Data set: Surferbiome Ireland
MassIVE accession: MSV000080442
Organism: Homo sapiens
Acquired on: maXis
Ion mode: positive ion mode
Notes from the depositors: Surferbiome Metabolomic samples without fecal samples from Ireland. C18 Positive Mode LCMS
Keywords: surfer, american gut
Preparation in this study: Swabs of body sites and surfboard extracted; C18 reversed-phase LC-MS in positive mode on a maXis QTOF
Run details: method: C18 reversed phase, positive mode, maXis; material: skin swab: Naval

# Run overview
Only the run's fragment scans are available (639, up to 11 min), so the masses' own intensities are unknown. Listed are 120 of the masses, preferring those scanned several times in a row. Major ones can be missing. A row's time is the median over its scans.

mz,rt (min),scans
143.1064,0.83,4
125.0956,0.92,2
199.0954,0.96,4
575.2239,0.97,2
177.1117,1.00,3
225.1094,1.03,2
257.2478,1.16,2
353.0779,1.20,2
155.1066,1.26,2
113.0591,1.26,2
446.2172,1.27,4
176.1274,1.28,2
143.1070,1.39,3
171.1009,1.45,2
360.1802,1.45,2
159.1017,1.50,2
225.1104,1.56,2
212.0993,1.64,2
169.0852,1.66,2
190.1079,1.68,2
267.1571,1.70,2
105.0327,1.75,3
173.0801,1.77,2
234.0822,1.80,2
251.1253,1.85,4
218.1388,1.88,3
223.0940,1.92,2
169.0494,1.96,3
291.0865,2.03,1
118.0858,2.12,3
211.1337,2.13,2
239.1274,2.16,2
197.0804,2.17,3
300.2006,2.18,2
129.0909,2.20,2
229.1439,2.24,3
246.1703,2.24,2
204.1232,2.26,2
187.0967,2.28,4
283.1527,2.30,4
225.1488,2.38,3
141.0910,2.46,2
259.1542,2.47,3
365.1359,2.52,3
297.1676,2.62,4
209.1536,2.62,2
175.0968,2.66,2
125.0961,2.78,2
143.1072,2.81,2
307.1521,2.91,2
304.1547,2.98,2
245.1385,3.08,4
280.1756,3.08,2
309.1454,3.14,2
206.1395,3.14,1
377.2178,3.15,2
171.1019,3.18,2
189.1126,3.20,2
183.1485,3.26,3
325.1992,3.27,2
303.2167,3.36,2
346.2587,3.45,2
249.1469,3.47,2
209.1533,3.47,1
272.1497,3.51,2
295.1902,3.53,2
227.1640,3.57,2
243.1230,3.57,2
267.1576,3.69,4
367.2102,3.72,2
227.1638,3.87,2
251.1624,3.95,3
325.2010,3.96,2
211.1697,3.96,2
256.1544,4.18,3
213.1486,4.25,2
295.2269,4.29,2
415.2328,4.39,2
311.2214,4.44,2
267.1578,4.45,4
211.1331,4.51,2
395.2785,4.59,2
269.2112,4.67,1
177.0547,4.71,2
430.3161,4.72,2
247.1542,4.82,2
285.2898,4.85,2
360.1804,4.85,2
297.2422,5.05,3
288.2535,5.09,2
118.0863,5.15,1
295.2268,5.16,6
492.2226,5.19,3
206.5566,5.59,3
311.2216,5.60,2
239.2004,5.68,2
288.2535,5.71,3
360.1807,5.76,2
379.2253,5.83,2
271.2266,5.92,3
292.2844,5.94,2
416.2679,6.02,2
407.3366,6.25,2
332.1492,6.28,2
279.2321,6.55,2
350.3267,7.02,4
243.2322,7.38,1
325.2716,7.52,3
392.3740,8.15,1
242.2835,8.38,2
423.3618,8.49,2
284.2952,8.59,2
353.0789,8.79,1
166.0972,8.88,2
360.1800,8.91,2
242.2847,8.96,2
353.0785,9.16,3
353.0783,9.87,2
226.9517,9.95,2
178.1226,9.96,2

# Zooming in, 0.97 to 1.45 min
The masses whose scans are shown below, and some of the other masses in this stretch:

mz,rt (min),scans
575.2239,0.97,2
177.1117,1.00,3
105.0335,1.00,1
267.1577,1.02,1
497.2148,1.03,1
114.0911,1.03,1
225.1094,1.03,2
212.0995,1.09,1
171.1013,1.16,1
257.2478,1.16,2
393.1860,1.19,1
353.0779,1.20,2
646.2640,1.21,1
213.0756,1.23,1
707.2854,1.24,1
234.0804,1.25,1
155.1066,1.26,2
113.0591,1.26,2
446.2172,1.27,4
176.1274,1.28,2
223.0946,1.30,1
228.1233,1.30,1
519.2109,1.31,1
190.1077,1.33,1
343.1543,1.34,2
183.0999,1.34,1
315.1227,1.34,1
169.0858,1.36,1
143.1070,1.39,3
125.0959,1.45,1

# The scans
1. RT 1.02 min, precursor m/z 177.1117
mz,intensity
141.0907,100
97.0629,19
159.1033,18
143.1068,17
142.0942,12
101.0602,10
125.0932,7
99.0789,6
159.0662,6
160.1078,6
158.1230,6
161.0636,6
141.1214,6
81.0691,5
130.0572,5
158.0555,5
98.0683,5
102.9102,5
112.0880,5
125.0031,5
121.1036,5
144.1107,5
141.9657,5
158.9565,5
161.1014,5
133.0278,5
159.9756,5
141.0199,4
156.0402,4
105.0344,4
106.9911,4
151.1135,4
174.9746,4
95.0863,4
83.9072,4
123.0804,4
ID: Likely formula C8H16O4 ([M+H]+, ion C8H17O4+). A better scan would help confirm this. (p = 0.84).
Fragment ions: 81.0691: C6H9+; 101.0602: C5H9O2+; 141.0907: C8H13O2+

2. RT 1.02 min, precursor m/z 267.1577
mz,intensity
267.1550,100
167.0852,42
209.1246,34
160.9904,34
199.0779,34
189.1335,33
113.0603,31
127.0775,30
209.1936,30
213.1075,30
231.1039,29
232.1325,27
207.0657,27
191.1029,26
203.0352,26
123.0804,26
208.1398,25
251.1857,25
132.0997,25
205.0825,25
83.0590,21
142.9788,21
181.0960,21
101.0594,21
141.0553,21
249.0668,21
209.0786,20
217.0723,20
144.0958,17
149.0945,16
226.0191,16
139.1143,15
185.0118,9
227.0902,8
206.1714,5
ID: Low-mass fragments fit 113.0603 C6H9O2+.

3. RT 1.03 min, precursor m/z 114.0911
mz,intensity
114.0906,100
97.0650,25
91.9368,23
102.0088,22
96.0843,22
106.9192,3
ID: Composition C6H12NO+; not identified further.

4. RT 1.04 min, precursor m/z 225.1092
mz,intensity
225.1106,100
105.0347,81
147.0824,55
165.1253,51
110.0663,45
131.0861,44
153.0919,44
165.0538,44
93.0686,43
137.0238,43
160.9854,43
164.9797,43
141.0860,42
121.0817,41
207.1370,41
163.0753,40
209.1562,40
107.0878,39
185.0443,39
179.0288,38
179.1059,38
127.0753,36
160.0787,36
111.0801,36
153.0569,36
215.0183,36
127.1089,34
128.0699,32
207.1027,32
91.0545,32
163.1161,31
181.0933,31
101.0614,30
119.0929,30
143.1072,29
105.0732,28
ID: Tentative composition C10H18NaO4+. A better scan would help confirm this. Much of the strong signal is not assigned to this ion.

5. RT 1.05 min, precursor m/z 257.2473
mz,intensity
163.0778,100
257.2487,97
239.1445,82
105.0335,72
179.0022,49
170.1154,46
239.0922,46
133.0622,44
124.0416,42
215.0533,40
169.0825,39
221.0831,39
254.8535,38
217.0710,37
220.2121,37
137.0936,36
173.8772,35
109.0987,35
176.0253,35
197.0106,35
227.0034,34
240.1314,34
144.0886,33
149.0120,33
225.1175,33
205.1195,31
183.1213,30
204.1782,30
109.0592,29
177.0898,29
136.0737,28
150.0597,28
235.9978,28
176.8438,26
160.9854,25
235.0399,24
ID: Tentative composition C16H33O2+. A better scan would help confirm this. Much of the strong signal is not assigned to this ion.

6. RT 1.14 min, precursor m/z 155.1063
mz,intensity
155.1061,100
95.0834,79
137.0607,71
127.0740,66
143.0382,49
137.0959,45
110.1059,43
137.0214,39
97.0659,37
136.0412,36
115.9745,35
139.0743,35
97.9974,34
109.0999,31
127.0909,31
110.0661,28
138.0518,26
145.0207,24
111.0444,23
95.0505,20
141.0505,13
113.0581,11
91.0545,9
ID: Tentative composition C9H15O2+.

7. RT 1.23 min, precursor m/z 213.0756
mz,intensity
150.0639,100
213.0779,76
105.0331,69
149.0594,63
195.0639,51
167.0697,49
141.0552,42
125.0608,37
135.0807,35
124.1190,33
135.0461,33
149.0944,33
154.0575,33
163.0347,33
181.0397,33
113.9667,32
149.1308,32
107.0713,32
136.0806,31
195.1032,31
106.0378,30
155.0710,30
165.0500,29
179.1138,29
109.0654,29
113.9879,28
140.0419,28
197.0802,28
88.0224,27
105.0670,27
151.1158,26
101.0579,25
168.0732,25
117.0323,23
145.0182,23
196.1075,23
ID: Neutral losses: H2O to 195.0639, CH2O2 to 167.0697, CH2O2 + H2O to 149.0594. Low-mass fragments fit 155.0710 C8H11O3+, 141.0552 C7H9O3+, 135.0807 C9H11O+, 109.0654 C7H9O+, 107.0713 C4H11O3+.

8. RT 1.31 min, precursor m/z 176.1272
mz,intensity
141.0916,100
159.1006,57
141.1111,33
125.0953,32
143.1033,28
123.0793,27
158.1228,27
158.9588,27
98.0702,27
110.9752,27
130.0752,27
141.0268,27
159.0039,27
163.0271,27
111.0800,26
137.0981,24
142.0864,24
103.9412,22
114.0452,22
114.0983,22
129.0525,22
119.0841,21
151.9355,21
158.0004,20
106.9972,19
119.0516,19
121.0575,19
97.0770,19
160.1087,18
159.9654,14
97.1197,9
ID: Composition C8H18NO3+; not identified further. A better scan would help confirm this. Much of the strong signal is not assigned to this ion.

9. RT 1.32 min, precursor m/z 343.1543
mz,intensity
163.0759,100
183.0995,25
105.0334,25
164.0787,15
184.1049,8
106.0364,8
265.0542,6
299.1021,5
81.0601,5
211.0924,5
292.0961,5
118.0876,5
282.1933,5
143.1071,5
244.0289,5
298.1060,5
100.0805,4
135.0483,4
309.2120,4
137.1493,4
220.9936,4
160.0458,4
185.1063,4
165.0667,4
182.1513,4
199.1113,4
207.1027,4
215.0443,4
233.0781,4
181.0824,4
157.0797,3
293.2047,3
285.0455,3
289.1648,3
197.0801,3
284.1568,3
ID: Likely Di(propylene glycol) dibenzoate, CC(COCC(C)OC(=O)c1ccccc1)OC(=O)c1ccccc1 or a close isomer (C20H22O5, [M+H]+). (p = 0.74).
Ranked candidates for C20H22O5 [M+H]+: Di(propylene glycol) dibenzoate, CC(COCC(C)OC(=O)c1ccccc1)OC(=O)c1ccccc1 0.43; 2-(2-benzoyloxypropoxy)propyl benzoate, CC(COC(=O)c1ccccc1)OCC(C)OC(=O)c1ccccc1 0.05; 3-(3-benzoyloxypropoxy)propyl benzoate, O=C(OCCCOCCCOC(=O)c1ccccc1)c1ccccc1 0.05; something else 0.47
Fragment ions: 105.0334: C7H5O+; 143.1071: C8H15O2+; 163.0759: C10H11O2+

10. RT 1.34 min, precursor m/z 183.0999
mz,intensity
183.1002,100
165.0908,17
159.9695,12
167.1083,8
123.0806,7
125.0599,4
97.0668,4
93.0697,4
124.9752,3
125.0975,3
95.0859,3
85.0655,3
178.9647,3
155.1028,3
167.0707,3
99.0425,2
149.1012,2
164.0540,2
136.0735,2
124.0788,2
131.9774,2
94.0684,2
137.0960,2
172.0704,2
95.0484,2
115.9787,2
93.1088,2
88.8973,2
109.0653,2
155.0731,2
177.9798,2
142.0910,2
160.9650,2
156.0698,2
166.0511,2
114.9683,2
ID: Tentative composition C6H11N6O+.

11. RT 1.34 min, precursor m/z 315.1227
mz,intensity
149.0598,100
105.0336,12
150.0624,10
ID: [M+H]+ of C18H18O5; a weak lead is Diethylene glycol dibenzoate, O=C(OCCOCCOC(=O)c1ccccc1)c1ccccc1 or something close to it. A better scan would help confirm this. (p = 0.53).
Ranked candidates for C18H18O5 [M+H]+: Diethylene glycol dibenzoate, O=C(OCCOCCOC(=O)c1ccccc1)c1ccccc1 0.31; something else 0.69
Fragment ions: 105.0336: C7H5O+; 149.0598: C9H9O2+

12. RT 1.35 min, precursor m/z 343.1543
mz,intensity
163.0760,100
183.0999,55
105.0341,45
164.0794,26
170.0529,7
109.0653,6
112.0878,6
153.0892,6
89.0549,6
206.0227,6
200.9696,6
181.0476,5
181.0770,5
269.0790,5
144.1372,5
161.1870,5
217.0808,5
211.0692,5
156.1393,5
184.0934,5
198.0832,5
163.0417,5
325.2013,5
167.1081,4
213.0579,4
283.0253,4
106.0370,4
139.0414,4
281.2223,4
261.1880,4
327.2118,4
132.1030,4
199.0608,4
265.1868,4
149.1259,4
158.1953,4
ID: Likely Di(propylene glycol) dibenzoate, CC(COCC(C)OC(=O)c1ccccc1)OC(=O)c1ccccc1 or a close isomer (C20H22O5, [M+H]+). (p = 0.74). Class: Benzene and substituted derivatives.
Ranked candidates for C20H22O5 [M+H]+: Di(propylene glycol) dibenzoate, CC(COCC(C)OC(=O)c1ccccc1)OC(=O)c1ccccc1 0.43; 2-(2-benzoyloxypropoxy)propyl benzoate, CC(COC(=O)c1ccccc1)OCC(C)OC(=O)c1ccccc1 0.08; 3-(3-benzoyloxypropoxy)propyl benzoate, O=C(OCCCOCCCOC(=O)c1ccccc1)c1ccccc1 0.07; something else 0.42
Fragment ions: 105.0341: C7H5O+; 109.0653: C7H9O+; 163.0760: C10H11O2+; 199.0608: C9H11O5+

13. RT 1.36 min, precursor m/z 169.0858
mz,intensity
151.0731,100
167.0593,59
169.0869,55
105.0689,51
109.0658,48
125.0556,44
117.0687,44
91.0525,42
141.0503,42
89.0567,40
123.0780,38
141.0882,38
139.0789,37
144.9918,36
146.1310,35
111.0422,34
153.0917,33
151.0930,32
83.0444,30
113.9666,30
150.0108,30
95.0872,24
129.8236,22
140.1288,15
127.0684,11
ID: Tentative composition C9H13O3+.

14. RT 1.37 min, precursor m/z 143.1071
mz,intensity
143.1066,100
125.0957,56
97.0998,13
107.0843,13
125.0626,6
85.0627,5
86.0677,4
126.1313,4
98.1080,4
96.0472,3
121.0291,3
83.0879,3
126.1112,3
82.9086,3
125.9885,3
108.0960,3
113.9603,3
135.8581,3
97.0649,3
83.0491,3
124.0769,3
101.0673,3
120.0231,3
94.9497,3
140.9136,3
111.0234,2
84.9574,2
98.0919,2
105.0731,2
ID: Likely formula C8H14O2 ([M+H]+, ion C8H15O2+). A better scan would help confirm this. (p = 0.75).
Ranked candidates for C8H14O2 [M+H]+: CCCC1CCCC(=O)O1 0.21; gamma-Octanolactone, CCCCC1CCC(=O)O1 0.07; 6,7-dimethyloxepan-2-one, CC1CCCC(=O)OC1C 0.03; something else 0.69
Fragment ions: 83.0491: C5H7O+; 97.0649: C6H9O+; 125.0957: C8H13O+; 143.1066: precursor

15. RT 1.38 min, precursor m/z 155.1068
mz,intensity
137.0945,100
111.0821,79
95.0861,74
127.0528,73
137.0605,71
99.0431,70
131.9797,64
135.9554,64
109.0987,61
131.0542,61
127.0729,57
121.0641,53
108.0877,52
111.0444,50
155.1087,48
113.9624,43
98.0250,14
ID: Composition C9H15O2+; not identified further.

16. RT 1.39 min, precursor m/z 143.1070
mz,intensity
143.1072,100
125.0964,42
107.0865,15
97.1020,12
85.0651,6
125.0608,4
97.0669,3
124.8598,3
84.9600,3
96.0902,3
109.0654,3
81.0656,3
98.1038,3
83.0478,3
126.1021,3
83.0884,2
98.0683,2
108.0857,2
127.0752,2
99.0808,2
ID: Composition C8H15O2+; not identified further. A better scan would help confirm this. (p = 0.98).
Ranked candidates for C8H14O2 [M+H]+: gamma-Octanolactone, CCCCC1CCC(=O)O1 0.21; CCCC1CCCC(=O)O1 0.08; 4,6-dimethyloxepan-2-one, CC1COC(=O)CC(C)C1 0.07; something else 0.64
Fragment ions: 85.0651: C5H9O+; 97.1020: C7H13+; 107.0865: C8H11+; 109.0654: C7H9O+; 125.0964: C8H13O+; 127.0752: C7H11O2+; 143.1072: precursor

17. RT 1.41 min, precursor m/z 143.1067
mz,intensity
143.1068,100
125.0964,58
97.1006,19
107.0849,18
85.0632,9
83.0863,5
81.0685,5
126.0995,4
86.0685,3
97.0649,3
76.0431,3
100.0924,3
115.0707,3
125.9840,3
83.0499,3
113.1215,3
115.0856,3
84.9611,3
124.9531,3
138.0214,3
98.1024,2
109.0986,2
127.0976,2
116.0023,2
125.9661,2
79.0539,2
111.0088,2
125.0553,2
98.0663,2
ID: Likely formula C8H14O2 ([M+H]+, ion C8H15O2+). A better scan would help confirm this. (p = 0.92).
Ranked candidates for C8H14O2 [M+H]+: gamma-Octanolactone, CCCCC1CCC(=O)O1 0.09; 3,6-Octanedione, CCC(=O)CCC(=O)CC 0.04; 6-methylheptane-2,5-dione, CC(=O)CCC(=O)C(C)C 0.03; 3-methylheptane-2,6-dione, CC(=O)CCC(C)C(C)=O 0.03; 2,5-Octanedione, CCCC(=O)CCC(C)=O 0.03; something else 0.78
Fragment ions: 83.0499: C5H7O+; 83.0863: C6H11+; 97.0649: C6H9O+; 97.1006: C7H13+; 107.0849: C8H11+; 125.0964: C8H13O+; 143.1068: precursor

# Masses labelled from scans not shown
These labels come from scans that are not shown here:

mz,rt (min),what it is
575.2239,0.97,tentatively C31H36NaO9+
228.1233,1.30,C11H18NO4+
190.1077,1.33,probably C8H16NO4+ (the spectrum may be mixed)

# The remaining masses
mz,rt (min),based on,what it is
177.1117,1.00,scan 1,probably C8H16O4 [M+H]+
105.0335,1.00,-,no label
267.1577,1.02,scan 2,no label
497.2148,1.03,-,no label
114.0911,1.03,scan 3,probably C6H12NO+
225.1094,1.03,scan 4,tentatively C10H18NaO4+ (the spectrum may be mixed)
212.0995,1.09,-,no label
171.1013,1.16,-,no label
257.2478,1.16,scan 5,tentatively C16H33O2+ (the spectrum may be mixed)
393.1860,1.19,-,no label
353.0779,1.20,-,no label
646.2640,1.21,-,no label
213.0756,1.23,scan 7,no label
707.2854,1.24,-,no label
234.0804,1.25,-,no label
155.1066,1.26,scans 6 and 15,tentatively C9H15O2+
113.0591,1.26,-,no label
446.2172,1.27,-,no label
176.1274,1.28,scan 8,probably C8H18NO3+ (the spectrum may be mixed)
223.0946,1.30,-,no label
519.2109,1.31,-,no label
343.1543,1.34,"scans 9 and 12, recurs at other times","likely Di(propylene glycol) dibenzoate or an isomer, C20H22O5 [M+H]+, usually a lab contaminant (perhaps background, or a peak's tail)"
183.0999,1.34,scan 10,tentatively C6H11N6O+
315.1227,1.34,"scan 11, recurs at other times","tentatively Diethylene glycol dibenzoate or an isomer, C18H18O5 [M+H]+, usually a lab contaminant (perhaps background, or a peak's tail)"
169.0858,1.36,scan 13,tentatively C9H13O3+
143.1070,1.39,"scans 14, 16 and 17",probably C8H14O2 [M+H]+
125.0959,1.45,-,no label